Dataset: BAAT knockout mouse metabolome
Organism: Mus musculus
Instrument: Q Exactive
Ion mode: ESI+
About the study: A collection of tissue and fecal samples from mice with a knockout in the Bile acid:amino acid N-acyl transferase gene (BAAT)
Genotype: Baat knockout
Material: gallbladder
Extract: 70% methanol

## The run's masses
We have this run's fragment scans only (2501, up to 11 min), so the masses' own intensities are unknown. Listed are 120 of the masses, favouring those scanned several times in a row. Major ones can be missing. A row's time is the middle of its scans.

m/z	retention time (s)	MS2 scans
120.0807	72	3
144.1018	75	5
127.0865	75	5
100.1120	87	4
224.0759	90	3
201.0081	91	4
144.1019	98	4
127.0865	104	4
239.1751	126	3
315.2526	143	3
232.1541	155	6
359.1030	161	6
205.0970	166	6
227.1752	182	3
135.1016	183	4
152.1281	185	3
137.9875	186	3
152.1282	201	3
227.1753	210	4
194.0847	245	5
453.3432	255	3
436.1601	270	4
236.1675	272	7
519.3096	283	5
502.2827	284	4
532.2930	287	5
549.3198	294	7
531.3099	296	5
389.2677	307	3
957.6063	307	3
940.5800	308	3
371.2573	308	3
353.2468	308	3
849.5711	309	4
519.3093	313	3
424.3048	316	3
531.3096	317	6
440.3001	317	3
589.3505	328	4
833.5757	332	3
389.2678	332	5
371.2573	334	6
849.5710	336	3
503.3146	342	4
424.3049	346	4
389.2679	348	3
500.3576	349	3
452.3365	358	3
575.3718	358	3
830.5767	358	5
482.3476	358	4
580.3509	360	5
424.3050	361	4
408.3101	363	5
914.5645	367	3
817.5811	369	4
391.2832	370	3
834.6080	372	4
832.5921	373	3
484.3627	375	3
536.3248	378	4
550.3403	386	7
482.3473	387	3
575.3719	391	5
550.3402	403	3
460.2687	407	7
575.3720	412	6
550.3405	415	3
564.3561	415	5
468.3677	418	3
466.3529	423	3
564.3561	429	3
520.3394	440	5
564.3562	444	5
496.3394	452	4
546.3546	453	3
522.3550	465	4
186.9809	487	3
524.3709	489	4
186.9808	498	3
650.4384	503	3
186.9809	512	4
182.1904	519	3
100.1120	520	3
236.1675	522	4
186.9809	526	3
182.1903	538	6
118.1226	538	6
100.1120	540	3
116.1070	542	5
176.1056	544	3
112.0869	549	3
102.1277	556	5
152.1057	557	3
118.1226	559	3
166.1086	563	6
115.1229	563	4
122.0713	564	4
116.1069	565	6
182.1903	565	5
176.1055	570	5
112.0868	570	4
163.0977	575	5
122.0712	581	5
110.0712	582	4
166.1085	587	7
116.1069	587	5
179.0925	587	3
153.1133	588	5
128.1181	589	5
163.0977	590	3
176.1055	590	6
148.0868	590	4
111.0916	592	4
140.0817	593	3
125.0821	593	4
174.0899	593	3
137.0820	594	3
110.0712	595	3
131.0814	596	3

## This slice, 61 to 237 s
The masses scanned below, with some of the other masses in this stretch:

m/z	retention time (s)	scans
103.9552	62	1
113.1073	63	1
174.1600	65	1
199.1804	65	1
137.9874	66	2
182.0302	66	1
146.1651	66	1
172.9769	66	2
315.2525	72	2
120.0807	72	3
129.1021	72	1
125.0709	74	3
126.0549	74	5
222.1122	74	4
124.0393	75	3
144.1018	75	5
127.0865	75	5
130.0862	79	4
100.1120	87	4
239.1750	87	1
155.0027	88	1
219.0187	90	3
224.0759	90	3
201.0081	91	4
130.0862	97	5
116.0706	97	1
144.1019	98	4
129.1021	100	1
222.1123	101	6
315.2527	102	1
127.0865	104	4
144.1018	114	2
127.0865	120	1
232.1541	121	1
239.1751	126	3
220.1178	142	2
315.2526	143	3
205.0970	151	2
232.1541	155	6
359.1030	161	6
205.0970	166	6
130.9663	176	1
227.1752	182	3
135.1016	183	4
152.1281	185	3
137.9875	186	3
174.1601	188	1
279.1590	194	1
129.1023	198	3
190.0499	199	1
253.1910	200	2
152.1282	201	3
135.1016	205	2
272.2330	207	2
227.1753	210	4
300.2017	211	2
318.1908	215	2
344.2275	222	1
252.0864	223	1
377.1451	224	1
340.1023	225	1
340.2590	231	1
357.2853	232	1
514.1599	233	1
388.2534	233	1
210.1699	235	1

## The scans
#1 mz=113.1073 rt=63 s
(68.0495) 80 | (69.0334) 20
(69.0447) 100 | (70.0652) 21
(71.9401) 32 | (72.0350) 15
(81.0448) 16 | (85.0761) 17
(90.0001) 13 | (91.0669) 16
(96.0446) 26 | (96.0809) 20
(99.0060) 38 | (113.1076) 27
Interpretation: The ion is C6H13N2+. Confidence 0.99.

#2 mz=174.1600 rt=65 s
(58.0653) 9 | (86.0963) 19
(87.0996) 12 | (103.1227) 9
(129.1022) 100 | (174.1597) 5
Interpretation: The ion is C8H20N3O+. Confidence 0.99.

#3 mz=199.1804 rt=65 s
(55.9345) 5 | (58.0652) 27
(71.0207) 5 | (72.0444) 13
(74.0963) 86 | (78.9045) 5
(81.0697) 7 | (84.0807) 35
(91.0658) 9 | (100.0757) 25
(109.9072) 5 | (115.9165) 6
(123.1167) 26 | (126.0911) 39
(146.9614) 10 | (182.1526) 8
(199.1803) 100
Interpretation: The ion is C11H23N2O+. Confidence 0.94.
Possible structures for C11H22N2O [M+H]+ (probability): 2-amino-N,N-diethylcyclohexane-1-carboxamide, CCN(CC)C(=O)C1CCCCC1N, p=8%; N-(2,2,6,6-tetramethylpiperidin-4-yl)acetamide, CC(=O)NC1CC(C)(C)NC(C)(C)C1, p=5%; none of these, p=87%

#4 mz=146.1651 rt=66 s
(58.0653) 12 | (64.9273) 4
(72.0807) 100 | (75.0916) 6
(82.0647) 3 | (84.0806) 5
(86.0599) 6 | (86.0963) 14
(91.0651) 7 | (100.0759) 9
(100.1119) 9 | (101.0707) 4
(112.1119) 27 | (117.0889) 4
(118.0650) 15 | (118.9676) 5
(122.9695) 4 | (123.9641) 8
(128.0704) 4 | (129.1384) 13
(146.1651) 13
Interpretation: [M+H]+ of C7H19N3: spermidine, NCCCCNCCCN. Confidence 0.91. Likely class: Organonitrogen compounds.
Possible structures for C7H19N3 [M+H]+ (probability): spermidine, NCCCCNCCCN, p=91%; none of these, p=9%

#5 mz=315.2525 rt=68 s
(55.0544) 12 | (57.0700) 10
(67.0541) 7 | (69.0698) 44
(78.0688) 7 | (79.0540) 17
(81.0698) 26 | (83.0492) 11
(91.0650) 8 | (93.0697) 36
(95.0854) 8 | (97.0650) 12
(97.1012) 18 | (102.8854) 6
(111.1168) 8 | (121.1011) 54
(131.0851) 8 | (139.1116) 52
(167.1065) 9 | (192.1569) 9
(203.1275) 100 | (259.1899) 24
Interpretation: Neutral formula C18H34O4 ([M+H]+); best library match Dibutyl sebacate, SMILES CCCCOC(=O)CCCCCCCCC(=O)OCCCC. Belongs to Lipids and lipid-like molecules > Fatty Acyls.

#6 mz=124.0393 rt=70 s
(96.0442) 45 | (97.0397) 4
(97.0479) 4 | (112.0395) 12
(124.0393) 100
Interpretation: C6H6NO2+; most likely C6H5NO2 as [M+H]+. No structure assigned. Confidence 0.96.

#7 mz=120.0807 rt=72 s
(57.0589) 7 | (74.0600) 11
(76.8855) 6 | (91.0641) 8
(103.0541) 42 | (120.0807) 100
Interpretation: The ion is C8H10N+. Confidence 0.99.

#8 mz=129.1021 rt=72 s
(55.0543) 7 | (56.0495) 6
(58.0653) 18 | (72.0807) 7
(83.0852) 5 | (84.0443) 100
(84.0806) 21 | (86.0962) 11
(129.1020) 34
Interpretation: The ion is C6H13N2O+. Confidence 0.99.

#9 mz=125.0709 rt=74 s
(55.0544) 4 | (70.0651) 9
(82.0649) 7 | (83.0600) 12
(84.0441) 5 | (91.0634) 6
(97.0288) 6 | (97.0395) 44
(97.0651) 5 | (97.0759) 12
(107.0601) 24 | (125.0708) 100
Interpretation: The ion is C6H9N2O+. Confidence 0.99.
Possible structures for C6H8N2O [M+H]+ (probability): 4-prop-2-enyl-1,3-dihydroimidazol-2-one, C=CCc1c[nH]c(=O)[nH]1, p=6%; 4-prop-2-enyl-1,2-dihydropyrazol-3-one, C=CCc1c[nH][nH]c1=O, p=5%; none of these, p=89%

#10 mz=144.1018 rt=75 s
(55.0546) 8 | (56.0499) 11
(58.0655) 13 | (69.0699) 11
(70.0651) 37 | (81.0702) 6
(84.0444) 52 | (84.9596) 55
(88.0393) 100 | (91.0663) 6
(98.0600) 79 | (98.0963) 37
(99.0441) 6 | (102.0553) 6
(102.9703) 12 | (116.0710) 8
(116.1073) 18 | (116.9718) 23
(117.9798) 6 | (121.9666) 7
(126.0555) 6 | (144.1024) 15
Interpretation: The ion is C7H14NO2+. Confidence 0.99.

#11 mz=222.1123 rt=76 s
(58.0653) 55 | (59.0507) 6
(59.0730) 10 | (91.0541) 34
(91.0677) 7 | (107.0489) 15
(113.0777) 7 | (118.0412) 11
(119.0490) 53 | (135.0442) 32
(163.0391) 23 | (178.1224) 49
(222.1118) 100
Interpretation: The ion is C12H16NO3+. Confidence 1.00.

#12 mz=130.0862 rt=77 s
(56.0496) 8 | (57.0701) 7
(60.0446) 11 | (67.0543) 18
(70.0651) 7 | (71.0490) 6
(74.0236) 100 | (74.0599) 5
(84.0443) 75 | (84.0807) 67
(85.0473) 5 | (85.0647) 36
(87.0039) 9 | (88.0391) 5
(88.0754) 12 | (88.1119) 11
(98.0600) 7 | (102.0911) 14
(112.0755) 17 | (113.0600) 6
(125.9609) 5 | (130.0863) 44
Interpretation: The ion is C6H12NO2+. Confidence 1.00. Likely class: Carboxylic acids and derivatives.
Possible structures for C6H13NO3 [M+H-H2O]+ (probability): Hydroxyisoleucine, CC(O)C(C)C(N)C(=O)O, p=10%; 2-amino-4-hydroxyhexanoic acid, CCC(O)CC(N)C(=O)O, p=5%; none of these, p=85%

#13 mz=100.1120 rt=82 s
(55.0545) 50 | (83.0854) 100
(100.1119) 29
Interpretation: The ion is C6H14N+. Confidence 1.00. Likely class: Organonitrogen compounds.

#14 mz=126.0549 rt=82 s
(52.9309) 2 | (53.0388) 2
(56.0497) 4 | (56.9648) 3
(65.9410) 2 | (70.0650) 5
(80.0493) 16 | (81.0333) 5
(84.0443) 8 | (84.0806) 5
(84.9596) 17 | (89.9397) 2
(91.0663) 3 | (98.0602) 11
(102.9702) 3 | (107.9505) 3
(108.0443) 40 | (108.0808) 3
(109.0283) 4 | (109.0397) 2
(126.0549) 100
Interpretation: C6H8NO2+; most likely C6H7NO2 as [M+H]+. No structure assigned. Confidence 0.92. Likely class: Phenols.
Possible structures for C6H7NO2 [M+H]+ (probability): 4-aminobenzene-1,3-diol, Nc1ccc(O)cc1O, p=14%; 4-Aminocatechol, Nc1ccc(O)c(O)c1, p=12%; 3-aminobenzene-1,2-diol, Nc1cccc(O)c1O, p=7%; 2-aminobenzene-1,3-diol, Nc1c(O)cccc1O, p=5%; aminohydroquinone, Nc1cc(O)ccc1O, p=4%; none of these, p=58%

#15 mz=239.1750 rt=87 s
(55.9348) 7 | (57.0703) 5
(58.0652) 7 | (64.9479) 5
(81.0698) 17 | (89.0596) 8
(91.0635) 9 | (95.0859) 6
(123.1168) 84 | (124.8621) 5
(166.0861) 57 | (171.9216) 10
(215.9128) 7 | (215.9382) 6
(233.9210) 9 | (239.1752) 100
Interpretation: C13H23N2O2+; most likely C13H22N2O2 as [M+H]+. No structure assigned. Confidence 0.95.
Possible structures for C13H22N2O2 [M+H]+ (probability): 1-(2,2,6,6-tetramethylpiperidin-4-yl)pyrrolidine-2,5-dione, CC1(C)CC(N2C(=O)CCC2=O)CC(C)(C)N1, p=49%; 1-(2,2,6,6-tetramethylpiperidin-4-yl)pyrrolidine-2,4-dione, CC1(C)CC(N2CC(=O)CC2=O)CC(C)(C)N1, p=12%; 3-(2,2,6,6-tetramethylpiperidin-4-yl)pyrrolidine-2,5-dione, CC1(C)CC(C2CC(=O)NC2=O)CC(C)(C)N1, p=4%; none of these, p=35%

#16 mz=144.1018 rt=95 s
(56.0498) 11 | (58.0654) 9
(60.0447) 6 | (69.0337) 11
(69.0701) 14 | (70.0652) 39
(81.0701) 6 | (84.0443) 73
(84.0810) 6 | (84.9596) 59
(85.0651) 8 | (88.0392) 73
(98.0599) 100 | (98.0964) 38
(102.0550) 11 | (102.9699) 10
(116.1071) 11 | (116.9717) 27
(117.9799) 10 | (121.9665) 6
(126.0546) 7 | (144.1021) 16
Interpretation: The ion is C7H14NO2+. Confidence 0.99.

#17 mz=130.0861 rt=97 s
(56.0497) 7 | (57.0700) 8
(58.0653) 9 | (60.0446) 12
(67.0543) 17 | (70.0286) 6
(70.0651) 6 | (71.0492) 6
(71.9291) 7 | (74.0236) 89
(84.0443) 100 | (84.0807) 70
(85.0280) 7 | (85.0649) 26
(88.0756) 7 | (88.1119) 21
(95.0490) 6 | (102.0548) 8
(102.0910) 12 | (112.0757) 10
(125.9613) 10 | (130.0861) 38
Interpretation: The ion is C6H12NO2+. Confidence 1.00. Likely class: Carboxylic acids and derivatives.
Possible structures for C6H13NO3 [M+H-H2O]+ (probability): Hydroxyisoleucine, CC(O)C(C)C(N)C(=O)O, p=10%; 2-amino-4-hydroxyhexanoic acid, CCC(O)CC(N)C(=O)O, p=5%; none of these, p=85%

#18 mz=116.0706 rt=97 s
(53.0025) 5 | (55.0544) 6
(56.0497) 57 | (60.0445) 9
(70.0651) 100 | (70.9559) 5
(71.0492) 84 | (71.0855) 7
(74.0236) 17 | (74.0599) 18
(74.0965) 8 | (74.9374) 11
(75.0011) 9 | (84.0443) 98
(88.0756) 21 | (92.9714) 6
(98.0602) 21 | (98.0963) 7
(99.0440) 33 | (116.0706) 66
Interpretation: The ion is C5H10NO2+. Confidence 1.00.

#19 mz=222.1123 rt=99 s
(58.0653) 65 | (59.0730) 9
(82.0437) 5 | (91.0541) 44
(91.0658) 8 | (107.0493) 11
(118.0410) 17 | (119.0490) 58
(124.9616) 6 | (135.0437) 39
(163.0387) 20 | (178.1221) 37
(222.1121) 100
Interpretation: The ion is C12H16NO3+. Confidence 1.00.

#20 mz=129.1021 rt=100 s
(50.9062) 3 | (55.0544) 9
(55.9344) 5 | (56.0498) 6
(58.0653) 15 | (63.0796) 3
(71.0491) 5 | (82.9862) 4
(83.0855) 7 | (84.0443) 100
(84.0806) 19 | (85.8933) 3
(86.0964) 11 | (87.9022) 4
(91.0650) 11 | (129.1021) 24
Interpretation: The ion is C6H13N2O+. Confidence 0.99.

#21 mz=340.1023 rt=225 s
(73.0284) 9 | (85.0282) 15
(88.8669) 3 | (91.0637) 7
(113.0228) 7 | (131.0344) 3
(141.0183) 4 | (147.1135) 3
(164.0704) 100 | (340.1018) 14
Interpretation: The ion is C15H18NO8+. Confidence 1.00. Likely class: Organooxygen compounds.

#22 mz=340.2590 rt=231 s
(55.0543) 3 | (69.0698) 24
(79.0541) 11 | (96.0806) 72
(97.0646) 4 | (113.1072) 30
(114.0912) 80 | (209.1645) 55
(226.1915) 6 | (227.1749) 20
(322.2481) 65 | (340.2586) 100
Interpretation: The ion is C18H34N3O3+. Confidence 0.99. Likely class: Lactams.

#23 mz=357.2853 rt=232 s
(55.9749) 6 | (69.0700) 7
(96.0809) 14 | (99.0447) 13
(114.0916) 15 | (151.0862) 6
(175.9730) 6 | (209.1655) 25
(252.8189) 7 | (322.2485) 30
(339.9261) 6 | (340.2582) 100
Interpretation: The ion is C18H37N4O3+. Confidence 0.93.
Possible structures (probability): O=C1CCCCCNC(=O)CCCCCNC(=O)CCCCCN1 as [M+NH4]+, p=22%; NCCCCCC(=O)NCCCCCC(=O)NCCCCCC(N)=O as [M+H]+ (in silico), p=5%; none of these, p=73%

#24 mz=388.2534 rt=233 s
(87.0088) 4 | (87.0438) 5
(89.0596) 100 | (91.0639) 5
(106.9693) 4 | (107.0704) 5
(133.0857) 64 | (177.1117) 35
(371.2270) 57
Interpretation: [M+NH4]+ of C16H34O9: Octaethylene glycol, OCCOCCOCCOCCOCCOCCOCCOCCO. Confidence 0.91. Likely class: Organooxygen compounds.
Possible structures for C16H34O9 [M+NH4]+ (probability): Octaethylene glycol, OCCOCCOCCOCCOCCOCCOCCOCCO, p=91%; none of these, p=9%

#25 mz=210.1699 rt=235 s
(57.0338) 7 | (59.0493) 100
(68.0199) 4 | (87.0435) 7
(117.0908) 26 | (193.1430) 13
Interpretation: C9H24NO4+; most likely C9H20O4 as [M+NH4]+. No structure assigned. Confidence 0.98. Likely class: Organooxygen compounds.
Possible structures for C9H20O4 [M+NH4]+ (probability): 1-[2-(2-hydroxypropoxy)propoxy]propan-2-ol, CC(O)COCC(C)OCC(C)O, p=14%; 3-[3-(3-hydroxypropoxy)propoxy]propan-1-ol, OCCCOCCCOCCCO, p=12%; 2-[2-(2-hydroxypropoxy)propoxy]propan-1-ol, CC(O)COC(C)COC(C)CO, p=7%; none of these, p=67%

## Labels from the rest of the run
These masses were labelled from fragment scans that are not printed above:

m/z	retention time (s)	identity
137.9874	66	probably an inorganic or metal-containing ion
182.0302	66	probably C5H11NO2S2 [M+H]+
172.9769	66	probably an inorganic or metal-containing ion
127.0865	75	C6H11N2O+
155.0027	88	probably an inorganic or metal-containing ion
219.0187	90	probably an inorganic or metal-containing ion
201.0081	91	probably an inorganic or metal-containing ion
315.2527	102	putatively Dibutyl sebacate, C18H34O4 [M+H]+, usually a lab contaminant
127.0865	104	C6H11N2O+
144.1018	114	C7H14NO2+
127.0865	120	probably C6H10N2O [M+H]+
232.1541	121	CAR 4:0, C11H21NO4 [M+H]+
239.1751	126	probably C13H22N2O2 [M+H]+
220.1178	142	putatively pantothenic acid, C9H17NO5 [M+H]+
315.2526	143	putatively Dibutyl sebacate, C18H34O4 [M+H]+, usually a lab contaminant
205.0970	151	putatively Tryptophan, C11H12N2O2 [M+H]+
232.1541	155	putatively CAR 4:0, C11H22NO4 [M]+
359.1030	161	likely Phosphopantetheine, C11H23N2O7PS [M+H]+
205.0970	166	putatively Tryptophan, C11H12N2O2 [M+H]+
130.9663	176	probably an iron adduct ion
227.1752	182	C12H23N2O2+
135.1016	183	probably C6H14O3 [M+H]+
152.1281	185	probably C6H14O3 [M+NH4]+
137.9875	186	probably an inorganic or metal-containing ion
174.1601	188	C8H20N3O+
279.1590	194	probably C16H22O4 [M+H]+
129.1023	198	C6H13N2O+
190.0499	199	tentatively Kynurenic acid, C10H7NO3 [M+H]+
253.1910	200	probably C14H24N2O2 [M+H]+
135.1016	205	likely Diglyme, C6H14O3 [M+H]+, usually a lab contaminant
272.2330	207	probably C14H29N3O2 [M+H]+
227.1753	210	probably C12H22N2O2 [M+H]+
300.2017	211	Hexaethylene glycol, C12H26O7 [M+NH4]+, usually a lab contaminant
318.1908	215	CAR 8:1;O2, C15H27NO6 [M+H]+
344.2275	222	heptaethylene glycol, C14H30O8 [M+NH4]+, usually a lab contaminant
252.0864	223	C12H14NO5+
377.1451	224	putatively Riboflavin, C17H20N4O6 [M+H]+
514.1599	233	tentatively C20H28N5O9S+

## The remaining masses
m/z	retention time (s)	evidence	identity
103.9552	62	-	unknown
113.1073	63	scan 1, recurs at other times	C6H13N2+ (perhaps background, or a peak's tail)
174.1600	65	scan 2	C8H20N3O+
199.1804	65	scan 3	C11H23N2O+
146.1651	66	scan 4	spermidine, C7H19N3 [M+H]+
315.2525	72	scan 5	putatively Dibutyl sebacate, C18H34O4 [M+H]+, usually a lab contaminant
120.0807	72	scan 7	C8H10N+
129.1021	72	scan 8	C6H13N2O+
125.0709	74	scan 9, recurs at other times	C6H9N2O+ (perhaps background, or a peak's tail)
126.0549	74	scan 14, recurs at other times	probably C6H7NO2 [M+H]+ (perhaps background, or a peak's tail)
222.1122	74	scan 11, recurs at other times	C12H16NO3+ (perhaps background, or a peak's tail)
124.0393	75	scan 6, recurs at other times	probably C6H5NO2 [M+H]+ (perhaps background, or a peak's tail)
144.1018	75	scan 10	C7H14NO2+
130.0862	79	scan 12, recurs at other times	C6H12NO2+ (perhaps background, or a peak's tail)
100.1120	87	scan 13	C6H14N+
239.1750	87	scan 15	probably C13H22N2O2 [M+H]+
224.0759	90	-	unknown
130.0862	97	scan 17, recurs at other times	C6H12NO2+ (perhaps background, or a peak's tail)
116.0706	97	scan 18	C5H10NO2+
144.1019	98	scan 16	C7H14NO2+
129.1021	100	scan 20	C6H13N2O+
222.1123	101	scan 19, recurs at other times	C12H16NO3+ (perhaps background, or a peak's tail)
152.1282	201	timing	probably [M+NH4]+ of the molecule that gives 135.1016 (likely Diglyme), usually a lab contaminant
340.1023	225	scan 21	C15H18NO8+
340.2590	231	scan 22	C18H34N3O3+
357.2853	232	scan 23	C18H37N4O3+
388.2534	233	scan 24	Octaethylene glycol, C16H34O9 [M+NH4]+, usually a lab contaminant
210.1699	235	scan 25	probably C9H20O4 [M+NH4]+

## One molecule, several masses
- At 205 s, 2 masses probably come from one molecule, likely Diglyme (C6H14O3), usually a lab contaminant: 135.1016 [M+H]+ and 152.1282 [M+NH4]+.